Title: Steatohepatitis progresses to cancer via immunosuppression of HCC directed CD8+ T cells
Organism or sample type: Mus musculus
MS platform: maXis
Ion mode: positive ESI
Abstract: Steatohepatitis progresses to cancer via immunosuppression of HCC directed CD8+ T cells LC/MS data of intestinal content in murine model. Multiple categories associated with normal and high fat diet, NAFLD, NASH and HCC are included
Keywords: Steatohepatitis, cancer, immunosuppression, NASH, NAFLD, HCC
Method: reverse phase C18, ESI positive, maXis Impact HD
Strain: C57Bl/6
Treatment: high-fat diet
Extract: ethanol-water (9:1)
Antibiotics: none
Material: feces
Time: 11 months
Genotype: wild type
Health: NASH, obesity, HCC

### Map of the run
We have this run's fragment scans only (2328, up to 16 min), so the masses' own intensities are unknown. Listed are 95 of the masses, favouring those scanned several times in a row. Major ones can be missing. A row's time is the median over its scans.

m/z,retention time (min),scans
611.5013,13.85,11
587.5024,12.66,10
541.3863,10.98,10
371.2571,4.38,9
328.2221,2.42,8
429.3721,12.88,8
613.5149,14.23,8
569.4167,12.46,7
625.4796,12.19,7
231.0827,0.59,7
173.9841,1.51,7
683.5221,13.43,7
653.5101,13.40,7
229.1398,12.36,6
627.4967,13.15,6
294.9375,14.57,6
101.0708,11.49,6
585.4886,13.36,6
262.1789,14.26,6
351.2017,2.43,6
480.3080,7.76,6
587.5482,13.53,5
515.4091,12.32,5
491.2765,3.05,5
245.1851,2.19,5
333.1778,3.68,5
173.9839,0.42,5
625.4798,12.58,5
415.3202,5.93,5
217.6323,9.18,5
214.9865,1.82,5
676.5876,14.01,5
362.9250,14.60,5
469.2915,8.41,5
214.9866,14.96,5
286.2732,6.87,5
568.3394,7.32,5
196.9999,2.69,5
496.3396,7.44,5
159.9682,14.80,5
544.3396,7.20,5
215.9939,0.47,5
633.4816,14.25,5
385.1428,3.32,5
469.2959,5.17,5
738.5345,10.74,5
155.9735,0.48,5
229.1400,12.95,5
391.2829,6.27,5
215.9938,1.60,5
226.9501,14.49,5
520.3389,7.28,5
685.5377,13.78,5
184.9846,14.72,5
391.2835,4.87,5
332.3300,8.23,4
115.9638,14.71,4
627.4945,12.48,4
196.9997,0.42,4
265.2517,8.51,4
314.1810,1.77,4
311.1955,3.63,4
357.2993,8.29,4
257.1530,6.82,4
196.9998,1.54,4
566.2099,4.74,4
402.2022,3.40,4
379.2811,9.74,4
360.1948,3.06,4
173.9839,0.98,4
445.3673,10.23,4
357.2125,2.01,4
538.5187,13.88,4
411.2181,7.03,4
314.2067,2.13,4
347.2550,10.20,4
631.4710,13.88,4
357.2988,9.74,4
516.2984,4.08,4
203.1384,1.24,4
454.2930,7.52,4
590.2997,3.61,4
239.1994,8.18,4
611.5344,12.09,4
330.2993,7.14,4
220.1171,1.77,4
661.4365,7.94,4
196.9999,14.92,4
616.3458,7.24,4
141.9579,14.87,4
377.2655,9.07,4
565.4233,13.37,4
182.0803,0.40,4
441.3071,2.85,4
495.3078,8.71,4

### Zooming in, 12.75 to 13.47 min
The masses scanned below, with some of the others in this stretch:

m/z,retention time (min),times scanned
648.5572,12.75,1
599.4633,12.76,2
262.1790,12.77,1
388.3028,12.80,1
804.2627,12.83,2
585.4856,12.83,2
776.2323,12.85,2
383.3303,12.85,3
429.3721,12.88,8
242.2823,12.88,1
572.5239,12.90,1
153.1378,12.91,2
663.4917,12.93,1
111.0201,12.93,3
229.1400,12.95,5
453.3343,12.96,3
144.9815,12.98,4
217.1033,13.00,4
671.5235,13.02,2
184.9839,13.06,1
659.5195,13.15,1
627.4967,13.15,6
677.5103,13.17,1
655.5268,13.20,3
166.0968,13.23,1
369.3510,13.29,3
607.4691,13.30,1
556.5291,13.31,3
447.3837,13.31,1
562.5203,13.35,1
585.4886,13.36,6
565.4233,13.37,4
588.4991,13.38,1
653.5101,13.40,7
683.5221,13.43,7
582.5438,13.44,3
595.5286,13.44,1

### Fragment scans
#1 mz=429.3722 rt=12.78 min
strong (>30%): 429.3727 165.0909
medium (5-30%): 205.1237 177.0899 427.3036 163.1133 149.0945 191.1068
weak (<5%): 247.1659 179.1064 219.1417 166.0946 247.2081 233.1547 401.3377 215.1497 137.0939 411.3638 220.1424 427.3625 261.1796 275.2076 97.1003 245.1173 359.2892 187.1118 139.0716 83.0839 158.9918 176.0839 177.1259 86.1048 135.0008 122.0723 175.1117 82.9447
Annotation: The ion is C29H49O2+. A better scan would help confirm this. Confidence 0.97.
Assigned peaks: 97.1003: C7H13+ | 149.0945: C10H13O+ | 165.0909: C10H13O2+ | 175.1117: C12H15O+ | 177.0899: C11H13O2+ | 177.1259: C12H17O+ | 179.1064: C11H15O2+ | 187.1118: C13H15O+ | 191.1068: C12H15O2+ | 401.3377: C27H45O2+ | 429.3727: C29H49O2+ (precursor)

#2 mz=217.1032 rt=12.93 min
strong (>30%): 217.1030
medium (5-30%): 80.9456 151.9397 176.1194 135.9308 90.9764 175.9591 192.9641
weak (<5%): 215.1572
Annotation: Reads as inorganic or metal-containing ion. A better scan would help confirm this. Confidence 0.69.

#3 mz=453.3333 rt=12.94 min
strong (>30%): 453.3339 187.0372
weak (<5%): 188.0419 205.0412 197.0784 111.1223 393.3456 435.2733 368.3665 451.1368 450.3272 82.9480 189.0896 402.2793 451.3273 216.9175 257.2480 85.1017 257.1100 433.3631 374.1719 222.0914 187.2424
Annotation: Ion formula probably C30H45O3+. A better scan would help confirm this. Confidence 0.70.
Assigned peaks: 187.0372: C11H7O3+ | 453.3339: C30H45O3+ (precursor)

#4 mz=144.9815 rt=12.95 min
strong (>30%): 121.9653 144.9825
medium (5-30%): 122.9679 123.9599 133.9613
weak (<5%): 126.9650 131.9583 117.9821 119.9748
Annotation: Reads as inorganic or metal-containing ion. Confidence 0.80.

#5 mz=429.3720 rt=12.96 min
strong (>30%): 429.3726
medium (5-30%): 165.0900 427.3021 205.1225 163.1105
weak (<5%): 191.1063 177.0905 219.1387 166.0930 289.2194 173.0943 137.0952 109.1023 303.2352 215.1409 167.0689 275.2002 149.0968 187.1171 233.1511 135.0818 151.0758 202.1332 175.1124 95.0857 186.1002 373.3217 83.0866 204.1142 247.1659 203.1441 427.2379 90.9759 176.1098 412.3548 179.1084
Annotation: Ion C29H49O2+, likely [M+H]+ of C29H48O2; structure open. Confidence 0.70.
Assigned peaks: 137.0952: C9H13O+ | 151.0758: C9H11O2+ | 163.1105: C11H15O+ | 165.0900: C10H13O2+ | 173.0943: C12H13O+ | 177.0905: C11H13O2+ | 191.1063: C12H15O2+ | 205.1225: C13H17O2+ | 215.1409: C15H19O+ | 233.1511: C15H21O2+ | 275.2002: C18H27O2+ | 429.3726: C29H49O2+ (precursor)

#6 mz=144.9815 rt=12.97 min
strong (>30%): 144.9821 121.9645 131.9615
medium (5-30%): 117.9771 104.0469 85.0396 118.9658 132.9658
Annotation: Reads as inorganic or metal-containing ion. Confidence 0.80.

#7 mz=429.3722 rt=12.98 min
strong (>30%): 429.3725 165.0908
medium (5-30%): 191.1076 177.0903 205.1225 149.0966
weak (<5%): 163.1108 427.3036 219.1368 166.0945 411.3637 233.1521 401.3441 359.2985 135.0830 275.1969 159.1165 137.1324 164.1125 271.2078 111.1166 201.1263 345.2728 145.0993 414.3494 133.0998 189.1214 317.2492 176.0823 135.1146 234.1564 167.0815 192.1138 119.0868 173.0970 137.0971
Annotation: Ion C29H49O2+, likely [M+H]+ of C29H48O2; structure open. Confidence 0.72.
Assigned peaks: 111.1166: C8H15+ | 133.0998: C10H13+ | 137.1324: C10H17+ | 159.1165: C12H15+ | 163.1108: C11H15O+ | 165.0908: C10H13O2+ | 177.0903: C11H13O2+ | 201.1263: C14H17O+ | 205.1225: C13H17O2+ | 219.1368: C14H19O2+ | 233.1521: C15H21O2+ | 429.3725: C29H49O2+ (precursor)

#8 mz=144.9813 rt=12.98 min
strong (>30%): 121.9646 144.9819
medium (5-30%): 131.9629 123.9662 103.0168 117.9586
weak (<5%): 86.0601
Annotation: Reads as inorganic or metal-containing ion. Confidence 0.80.

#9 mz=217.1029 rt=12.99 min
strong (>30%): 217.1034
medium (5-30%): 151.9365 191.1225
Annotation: Reads as inorganic or metal-containing ion. A better scan would help confirm this. Confidence 0.61.

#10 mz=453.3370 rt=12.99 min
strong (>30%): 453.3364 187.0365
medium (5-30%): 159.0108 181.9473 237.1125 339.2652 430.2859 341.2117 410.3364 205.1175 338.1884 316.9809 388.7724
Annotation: Ion formula probably C30H45O3+. A better scan would help confirm this.

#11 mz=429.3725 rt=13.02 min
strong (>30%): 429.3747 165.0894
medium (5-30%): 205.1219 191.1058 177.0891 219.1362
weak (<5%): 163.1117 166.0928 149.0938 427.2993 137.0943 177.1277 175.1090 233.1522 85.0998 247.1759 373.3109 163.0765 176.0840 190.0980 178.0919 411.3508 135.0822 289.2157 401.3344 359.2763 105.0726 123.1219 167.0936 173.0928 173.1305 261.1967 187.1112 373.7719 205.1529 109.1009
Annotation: Candidate ion formulas, none certain: C29H49O2+, score 0.83. If C29H49O2+: fragments: 373.3109 C25H41O2+, 233.1522 C15H21O2+, 219.1362 C14H19O2+, 205.1219 C13H17O2+, 191.1058 C12H15O2+, 177.1277 C12H17O+, 177.0891 C11H13O2+, 165.0894 C10H13O2+, 163.1117 C11H15O+, 137.0943 C9H13O+, 85.0998 C6H13+.

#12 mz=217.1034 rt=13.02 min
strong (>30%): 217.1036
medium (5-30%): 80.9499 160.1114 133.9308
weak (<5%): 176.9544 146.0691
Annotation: Reads as inorganic or metal-containing ion. A better scan would help confirm this. Confidence 0.66.

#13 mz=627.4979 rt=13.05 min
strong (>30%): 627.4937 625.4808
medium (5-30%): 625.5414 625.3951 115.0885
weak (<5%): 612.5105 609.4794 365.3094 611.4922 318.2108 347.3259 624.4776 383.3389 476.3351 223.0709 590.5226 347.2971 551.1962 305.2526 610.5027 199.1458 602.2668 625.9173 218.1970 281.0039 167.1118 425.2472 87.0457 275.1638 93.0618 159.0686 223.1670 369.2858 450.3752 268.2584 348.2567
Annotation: Ion formula probably C40H67O5+. A better scan would help confirm this.

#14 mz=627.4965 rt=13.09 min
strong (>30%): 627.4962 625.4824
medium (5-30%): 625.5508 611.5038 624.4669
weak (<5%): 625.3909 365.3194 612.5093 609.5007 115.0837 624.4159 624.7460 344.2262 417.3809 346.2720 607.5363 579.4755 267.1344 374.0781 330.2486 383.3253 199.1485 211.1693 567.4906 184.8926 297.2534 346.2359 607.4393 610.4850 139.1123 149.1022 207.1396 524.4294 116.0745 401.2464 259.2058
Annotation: Ion formula probably C40H67O5+. A better scan would help confirm this.

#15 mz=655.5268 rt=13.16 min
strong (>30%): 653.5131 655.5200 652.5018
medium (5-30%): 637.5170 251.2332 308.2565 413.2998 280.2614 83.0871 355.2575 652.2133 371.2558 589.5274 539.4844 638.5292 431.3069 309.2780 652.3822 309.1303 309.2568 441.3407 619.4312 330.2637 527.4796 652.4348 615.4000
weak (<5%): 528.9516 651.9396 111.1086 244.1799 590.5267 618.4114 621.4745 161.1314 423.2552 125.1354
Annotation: The ion is C37H71N2O7+. A better scan would help confirm this.

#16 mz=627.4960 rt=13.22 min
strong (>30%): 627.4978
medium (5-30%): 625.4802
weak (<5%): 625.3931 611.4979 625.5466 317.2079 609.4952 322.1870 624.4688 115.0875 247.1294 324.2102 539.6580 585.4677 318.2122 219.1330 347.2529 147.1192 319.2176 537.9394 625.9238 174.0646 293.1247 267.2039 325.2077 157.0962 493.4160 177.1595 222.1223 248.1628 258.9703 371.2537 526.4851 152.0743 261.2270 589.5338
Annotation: Ion formula probably C40H67O5+. A better scan would help confirm this.

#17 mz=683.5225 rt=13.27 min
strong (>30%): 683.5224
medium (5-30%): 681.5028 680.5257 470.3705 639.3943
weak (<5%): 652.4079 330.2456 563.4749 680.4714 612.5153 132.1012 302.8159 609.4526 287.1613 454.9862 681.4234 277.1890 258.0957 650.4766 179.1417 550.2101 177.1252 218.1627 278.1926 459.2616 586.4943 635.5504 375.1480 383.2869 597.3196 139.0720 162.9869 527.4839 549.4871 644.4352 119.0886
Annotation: Ion formula probably C43H71O6+. A better scan would help confirm this.

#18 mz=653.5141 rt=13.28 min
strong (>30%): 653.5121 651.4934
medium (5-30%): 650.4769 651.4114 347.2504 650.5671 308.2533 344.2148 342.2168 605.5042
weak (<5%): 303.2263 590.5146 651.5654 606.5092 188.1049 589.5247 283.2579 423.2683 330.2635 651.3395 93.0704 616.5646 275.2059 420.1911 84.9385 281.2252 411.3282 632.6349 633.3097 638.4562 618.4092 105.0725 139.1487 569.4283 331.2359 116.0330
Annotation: Low-mass fragments fit 139.1487 C10H19+, 116.0330 C4H6NO3+, 93.0704 C7H9+.

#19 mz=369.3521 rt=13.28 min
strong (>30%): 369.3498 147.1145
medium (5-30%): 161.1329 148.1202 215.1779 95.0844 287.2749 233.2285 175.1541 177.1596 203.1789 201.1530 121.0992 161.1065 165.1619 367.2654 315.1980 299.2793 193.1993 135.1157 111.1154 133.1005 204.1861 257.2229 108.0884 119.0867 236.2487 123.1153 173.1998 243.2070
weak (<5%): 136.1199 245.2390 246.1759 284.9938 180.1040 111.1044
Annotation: Ion formula probably C27H45+.

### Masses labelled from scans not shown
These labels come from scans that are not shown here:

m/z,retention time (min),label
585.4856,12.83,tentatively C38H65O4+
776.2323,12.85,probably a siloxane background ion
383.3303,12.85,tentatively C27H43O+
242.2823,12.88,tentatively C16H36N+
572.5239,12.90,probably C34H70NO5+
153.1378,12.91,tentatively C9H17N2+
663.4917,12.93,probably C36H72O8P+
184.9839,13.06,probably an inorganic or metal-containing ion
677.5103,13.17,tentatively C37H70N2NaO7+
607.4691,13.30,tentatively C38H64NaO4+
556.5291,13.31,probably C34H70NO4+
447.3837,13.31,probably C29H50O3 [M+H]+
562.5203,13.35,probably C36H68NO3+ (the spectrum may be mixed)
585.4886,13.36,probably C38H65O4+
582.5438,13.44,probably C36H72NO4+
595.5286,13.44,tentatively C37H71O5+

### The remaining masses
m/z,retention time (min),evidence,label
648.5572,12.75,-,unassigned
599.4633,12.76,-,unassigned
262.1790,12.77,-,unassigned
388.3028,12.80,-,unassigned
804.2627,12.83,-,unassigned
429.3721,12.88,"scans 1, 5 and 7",probably C29H48O2 [M+H]+
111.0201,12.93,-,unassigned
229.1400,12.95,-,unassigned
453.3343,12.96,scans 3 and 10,tentatively C30H45O3+
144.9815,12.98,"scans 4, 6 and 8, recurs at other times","probably an inorganic or metal-containing ion (perhaps background, or a peak's tail)"
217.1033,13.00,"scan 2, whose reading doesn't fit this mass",unassigned
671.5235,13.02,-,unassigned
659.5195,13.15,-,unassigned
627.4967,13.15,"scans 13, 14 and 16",tentatively C40H67O5+
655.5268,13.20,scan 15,probably C37H71N2O7+
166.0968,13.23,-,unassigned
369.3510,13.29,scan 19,tentatively C27H45+
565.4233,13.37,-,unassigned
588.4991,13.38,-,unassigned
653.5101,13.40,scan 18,unassigned
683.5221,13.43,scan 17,tentatively C43H71O6+